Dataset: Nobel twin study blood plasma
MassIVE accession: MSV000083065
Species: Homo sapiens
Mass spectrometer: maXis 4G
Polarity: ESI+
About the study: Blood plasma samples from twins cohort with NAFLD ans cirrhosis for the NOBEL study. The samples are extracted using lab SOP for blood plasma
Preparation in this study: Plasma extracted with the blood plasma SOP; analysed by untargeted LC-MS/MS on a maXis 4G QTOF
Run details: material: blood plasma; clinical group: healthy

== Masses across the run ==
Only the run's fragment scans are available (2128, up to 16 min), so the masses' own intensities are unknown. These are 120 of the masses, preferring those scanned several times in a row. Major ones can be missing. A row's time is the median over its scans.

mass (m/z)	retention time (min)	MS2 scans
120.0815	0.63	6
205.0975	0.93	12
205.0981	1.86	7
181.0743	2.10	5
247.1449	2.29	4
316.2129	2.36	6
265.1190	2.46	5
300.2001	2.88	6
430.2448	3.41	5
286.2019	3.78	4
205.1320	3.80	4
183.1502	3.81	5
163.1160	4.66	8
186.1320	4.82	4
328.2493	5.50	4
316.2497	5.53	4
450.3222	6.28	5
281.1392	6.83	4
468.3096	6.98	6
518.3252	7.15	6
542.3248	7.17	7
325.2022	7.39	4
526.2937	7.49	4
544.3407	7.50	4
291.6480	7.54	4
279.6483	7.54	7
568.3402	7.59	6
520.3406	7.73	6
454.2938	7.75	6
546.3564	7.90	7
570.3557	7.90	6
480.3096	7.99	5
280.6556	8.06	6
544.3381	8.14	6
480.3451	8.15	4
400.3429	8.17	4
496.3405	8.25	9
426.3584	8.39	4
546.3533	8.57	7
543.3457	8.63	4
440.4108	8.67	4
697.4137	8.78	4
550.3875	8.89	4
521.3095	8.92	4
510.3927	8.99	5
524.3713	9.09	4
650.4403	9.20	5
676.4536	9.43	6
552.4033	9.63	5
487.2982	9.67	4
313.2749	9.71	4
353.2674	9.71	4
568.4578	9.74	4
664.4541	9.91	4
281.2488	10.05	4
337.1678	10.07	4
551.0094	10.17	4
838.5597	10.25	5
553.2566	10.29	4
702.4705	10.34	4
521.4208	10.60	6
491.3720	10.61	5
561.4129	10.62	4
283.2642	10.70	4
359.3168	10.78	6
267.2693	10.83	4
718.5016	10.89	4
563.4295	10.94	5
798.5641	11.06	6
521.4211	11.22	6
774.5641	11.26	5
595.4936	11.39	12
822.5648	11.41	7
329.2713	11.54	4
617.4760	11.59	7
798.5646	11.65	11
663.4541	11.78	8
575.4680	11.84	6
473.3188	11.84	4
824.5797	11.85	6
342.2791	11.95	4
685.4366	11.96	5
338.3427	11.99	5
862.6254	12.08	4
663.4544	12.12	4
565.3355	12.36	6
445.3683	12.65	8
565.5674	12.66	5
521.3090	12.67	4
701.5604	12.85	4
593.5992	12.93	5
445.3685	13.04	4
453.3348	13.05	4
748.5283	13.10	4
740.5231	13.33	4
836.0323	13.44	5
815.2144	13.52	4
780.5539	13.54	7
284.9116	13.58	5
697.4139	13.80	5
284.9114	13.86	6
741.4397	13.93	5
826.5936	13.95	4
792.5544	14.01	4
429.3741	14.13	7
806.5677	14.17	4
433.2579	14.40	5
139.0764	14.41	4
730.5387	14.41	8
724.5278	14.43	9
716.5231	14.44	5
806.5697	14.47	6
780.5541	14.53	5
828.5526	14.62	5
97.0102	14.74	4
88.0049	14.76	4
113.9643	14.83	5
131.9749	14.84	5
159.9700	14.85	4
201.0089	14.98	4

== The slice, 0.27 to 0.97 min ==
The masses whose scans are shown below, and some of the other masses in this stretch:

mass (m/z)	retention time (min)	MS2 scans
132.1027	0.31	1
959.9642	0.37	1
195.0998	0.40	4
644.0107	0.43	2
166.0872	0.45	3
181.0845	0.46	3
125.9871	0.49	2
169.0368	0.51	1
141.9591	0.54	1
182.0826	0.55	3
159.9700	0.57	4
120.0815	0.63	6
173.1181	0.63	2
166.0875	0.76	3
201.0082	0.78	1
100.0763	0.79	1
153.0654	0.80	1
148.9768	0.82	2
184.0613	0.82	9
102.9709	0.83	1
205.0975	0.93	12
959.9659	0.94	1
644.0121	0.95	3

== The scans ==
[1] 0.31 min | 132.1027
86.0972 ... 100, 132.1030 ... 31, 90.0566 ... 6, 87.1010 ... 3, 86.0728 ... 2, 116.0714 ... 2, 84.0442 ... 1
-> Likely formula C6H13NO2 ([M+H]+, ion C6H14NO2+). (p = 0.99). Class: Carboxylic acids and derivatives.
Ranked candidates for C6H13NO2 [M+H]+:
- 2-(propylamino)propanoic acid, CCCNC(C)C(=O)O 0.10
- Leucine, CC(C)CC(N)C(=O)O 0.09
- not listed 0.81
Fragment ions:
- m/z 86.0972 C5H12N+
- m/z 132.1030 precursor

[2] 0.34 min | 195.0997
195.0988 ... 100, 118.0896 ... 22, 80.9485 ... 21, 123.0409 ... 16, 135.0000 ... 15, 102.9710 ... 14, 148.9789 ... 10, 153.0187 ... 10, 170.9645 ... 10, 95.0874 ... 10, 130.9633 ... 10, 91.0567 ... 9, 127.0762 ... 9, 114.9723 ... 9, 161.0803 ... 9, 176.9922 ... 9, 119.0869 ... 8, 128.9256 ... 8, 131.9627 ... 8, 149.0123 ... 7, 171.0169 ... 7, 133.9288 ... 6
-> Best ion formula, uncertain: C9H16NaO3+. A better scan would help confirm this.

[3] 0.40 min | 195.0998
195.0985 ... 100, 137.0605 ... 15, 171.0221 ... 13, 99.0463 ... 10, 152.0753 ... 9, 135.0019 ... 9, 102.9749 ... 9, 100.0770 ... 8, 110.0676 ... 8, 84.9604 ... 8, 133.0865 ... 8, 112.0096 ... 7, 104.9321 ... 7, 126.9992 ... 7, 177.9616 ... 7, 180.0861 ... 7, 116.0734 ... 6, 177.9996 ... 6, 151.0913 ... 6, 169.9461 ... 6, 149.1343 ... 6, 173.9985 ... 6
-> Best ion formula, uncertain: C9H16NaO3+. A better scan would help confirm this.

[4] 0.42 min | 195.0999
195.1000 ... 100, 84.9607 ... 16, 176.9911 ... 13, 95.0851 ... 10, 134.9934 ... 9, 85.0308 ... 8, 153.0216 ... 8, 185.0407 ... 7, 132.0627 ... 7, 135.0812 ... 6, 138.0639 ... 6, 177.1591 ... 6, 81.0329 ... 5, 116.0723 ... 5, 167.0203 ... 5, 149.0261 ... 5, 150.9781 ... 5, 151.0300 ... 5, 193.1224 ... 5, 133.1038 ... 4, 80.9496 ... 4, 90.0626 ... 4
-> Best ion formula, uncertain: C9H16NaO3+. A better scan would help confirm this.

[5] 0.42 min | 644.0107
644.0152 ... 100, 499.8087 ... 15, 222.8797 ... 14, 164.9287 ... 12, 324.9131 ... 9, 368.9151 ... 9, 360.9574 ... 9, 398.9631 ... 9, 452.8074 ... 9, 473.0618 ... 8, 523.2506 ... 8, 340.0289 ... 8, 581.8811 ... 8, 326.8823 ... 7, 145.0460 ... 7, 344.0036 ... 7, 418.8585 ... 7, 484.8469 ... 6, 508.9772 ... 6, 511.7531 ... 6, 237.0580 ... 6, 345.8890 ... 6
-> Likely inorganic or metal-containing ion. (p = 0.65)

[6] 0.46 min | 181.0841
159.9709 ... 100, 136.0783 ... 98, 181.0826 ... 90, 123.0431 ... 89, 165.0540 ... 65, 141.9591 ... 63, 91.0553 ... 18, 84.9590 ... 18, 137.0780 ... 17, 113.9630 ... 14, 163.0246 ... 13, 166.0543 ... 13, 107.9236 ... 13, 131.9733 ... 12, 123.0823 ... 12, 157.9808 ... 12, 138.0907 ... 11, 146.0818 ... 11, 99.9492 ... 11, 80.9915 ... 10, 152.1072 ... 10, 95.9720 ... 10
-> Likely inorganic or metal-containing ion. A better scan would help confirm this. (p = 0.77)

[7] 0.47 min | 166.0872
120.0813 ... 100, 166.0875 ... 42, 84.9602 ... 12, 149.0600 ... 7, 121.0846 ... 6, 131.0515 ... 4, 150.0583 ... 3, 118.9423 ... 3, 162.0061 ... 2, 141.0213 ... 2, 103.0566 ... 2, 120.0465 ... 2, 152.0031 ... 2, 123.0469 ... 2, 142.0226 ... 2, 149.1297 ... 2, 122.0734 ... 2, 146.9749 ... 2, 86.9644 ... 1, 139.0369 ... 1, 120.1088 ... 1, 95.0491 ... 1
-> [M+H]+ of C9H11NO2; best candidate, uncertain: Phenylalanine, NC(Cc1ccccc1)C(=O)O. A better scan would help confirm this. (p = 0.58).
Ranked candidates for C9H11NO2 [M+H]+:
- Phenylalanine, NC(Cc1ccccc1)C(=O)O 0.58
- not listed 0.42
Fragment ions:
- m/z 120.0813 C8H10N+
- m/z 149.0600 C9H9O2+
- m/z 166.0875 precursor

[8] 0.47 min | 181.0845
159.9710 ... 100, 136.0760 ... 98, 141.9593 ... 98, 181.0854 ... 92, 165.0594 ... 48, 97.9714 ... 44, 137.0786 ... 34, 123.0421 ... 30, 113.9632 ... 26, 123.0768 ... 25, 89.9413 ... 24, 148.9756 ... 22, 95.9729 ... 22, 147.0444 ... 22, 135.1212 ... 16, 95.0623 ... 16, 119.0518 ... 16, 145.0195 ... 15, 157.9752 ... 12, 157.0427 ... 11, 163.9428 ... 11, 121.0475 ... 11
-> Likely inorganic or metal-containing ion. A better scan would help confirm this. (p = 0.75)

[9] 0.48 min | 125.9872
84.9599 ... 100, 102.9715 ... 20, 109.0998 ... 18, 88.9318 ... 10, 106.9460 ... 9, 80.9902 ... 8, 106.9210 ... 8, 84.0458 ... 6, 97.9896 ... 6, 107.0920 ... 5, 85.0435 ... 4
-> Likely magnesium adduct ion: MgC3H4NOS+. (p = 0.61)

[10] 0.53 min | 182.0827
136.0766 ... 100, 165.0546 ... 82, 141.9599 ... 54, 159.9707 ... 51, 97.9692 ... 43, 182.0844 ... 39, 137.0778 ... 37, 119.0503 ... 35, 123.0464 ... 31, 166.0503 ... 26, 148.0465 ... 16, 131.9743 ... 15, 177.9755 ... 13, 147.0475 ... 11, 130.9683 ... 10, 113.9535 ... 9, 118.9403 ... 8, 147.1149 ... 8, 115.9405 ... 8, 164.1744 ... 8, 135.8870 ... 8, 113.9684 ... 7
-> Precursor loses CH2O2 to 136.0766. Small ions: 136.0766 C8H10NO+. Possible markers: 136.0766 (tyrosine immonium).

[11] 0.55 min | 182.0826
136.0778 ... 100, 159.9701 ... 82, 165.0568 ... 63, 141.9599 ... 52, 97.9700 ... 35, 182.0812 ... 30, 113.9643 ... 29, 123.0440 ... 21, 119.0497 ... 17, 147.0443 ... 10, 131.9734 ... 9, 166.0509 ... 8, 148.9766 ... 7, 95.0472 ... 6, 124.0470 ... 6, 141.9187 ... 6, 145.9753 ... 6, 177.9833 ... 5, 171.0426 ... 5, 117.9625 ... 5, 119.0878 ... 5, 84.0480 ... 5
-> Precursor loses NH3 to 165.0568, CH2O2 to 136.0778.

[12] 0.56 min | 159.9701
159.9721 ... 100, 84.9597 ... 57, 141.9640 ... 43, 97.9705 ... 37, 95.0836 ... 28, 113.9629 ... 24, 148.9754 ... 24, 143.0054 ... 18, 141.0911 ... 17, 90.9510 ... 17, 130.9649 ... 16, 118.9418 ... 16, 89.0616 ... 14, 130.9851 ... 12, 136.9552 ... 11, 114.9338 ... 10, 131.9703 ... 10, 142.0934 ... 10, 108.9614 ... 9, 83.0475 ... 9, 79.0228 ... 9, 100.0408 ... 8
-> Likely inorganic or metal-containing ion. (p = 0.65)

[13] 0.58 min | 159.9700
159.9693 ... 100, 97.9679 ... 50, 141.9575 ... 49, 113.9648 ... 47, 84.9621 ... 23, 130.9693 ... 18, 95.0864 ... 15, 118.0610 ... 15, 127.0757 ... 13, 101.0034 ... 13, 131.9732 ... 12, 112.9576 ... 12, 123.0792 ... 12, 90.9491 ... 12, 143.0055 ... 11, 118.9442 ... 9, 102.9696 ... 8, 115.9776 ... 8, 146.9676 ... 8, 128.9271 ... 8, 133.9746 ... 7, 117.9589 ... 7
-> Best ion formula, uncertain: C4H2NO4S+.

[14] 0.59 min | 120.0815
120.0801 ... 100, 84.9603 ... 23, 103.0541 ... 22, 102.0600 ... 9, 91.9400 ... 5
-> Ion formula C8H10N+; adduct and structure open. A better scan would help confirm this.

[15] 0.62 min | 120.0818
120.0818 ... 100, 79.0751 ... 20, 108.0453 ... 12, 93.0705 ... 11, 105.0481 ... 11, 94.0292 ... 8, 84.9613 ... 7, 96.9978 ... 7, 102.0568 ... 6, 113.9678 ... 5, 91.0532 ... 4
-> Precursor loses HCN to 93.0705. Small ions: 93.0705 C7H9+.

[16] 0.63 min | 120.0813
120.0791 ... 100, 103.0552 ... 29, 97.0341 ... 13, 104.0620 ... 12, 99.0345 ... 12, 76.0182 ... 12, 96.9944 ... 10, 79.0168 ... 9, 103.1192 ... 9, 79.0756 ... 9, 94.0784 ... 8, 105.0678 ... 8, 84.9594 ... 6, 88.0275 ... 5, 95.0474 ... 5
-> Precursor loses NH3 to 103.0552. Small ions: 103.0552 C8H7+.

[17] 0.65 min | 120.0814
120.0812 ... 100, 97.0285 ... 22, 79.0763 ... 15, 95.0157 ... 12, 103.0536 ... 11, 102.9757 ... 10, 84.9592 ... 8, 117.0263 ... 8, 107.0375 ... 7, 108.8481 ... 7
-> Ion formula C8H10N+; adduct and structure open. A better scan would help confirm this.

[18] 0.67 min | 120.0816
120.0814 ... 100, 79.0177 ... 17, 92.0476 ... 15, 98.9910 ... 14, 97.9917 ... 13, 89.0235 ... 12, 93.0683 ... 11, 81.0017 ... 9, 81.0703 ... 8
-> Best ion formula, uncertain: C8H10N+. A better scan would help confirm this.

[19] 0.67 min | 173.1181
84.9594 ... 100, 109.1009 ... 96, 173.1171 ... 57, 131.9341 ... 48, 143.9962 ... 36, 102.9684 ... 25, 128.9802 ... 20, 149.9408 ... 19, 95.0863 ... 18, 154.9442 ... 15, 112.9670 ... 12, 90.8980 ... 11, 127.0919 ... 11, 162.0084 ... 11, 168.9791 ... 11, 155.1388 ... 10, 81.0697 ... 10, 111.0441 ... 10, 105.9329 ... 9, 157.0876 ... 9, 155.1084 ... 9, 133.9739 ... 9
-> Best ion formula, uncertain: C9H17O3+. A better scan would help confirm this. Some main peaks are unassigned, so the spectrum may be mixed.

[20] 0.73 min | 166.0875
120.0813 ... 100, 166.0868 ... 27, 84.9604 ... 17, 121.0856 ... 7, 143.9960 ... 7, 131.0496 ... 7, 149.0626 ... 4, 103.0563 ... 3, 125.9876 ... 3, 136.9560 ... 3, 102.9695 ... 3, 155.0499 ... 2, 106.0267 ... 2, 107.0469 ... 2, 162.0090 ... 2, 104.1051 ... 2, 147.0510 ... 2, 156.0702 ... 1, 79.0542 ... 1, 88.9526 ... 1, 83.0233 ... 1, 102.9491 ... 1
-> Precursor loses CH2O2 to 120.0813. Small ions: 120.0813 C8H10N+. Possible markers: 120.0813 (phenylalanine immonium).

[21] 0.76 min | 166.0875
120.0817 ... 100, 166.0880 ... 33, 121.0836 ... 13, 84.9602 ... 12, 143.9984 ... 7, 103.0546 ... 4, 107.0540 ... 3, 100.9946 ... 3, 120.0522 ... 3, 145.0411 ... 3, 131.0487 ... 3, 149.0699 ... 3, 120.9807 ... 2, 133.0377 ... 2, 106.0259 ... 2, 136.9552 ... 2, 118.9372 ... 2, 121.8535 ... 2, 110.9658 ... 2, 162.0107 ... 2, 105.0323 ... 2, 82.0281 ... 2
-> Precursor loses CH2O2 to 120.0817. Small ions: 120.0817 C8H10N+. Possible markers: 120.0817 (phenylalanine immonium).

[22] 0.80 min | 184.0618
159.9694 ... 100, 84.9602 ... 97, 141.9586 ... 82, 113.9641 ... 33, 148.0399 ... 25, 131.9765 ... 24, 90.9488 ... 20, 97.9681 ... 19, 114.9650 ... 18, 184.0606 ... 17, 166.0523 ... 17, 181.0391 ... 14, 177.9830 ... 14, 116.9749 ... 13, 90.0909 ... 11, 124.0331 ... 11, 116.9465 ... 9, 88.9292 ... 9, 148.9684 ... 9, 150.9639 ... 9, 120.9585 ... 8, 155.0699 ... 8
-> Precursor loses H2O to 166.0523. Small ions: 90.0909 C4H12NO+.

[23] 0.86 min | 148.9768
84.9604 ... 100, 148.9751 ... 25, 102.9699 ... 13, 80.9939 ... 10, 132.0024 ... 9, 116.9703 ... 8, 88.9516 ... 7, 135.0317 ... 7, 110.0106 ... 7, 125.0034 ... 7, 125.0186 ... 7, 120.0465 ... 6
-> Likely iron adduct ion: FeC2H7NO3+. A better scan would help confirm this. (p = 0.94)

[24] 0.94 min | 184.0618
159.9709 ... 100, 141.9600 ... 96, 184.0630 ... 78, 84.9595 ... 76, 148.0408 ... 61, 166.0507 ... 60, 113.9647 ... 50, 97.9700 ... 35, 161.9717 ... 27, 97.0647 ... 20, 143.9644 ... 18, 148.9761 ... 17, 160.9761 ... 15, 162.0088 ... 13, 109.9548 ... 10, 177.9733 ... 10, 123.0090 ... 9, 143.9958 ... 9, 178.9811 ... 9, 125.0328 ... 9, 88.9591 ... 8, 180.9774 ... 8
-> Precursor loses 2 H2O to 148.0408.

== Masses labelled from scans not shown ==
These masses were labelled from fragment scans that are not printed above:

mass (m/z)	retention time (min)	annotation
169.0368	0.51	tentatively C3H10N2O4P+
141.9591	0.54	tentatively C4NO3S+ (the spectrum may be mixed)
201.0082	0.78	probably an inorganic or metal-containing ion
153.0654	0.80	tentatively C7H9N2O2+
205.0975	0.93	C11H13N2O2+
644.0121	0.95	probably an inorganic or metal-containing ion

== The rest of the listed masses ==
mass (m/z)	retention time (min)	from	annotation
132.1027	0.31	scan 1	probably C6H13NO2 [M+H]+
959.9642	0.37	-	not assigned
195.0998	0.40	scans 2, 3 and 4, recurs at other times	tentatively C9H16NaO3+ (perhaps background, or a peak's tail)
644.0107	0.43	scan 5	probably an inorganic or metal-containing ion
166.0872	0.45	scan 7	tentatively Phenylalanine, C9H11NO2 [M+H]+
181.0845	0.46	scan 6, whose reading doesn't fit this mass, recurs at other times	not assigned (perhaps background, or a peak's tail)
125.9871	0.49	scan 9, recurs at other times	probably a magnesium adduct ion (perhaps background, or a peak's tail)
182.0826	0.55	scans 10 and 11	not assigned
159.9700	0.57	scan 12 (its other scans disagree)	probably an inorganic or metal-containing ion
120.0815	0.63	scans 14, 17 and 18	probably C8H10N+
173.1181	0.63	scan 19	tentatively C9H17O3+ (the spectrum may be mixed)
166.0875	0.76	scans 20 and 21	not assigned
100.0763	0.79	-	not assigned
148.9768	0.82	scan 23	probably an iron adduct ion
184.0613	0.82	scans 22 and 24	not assigned
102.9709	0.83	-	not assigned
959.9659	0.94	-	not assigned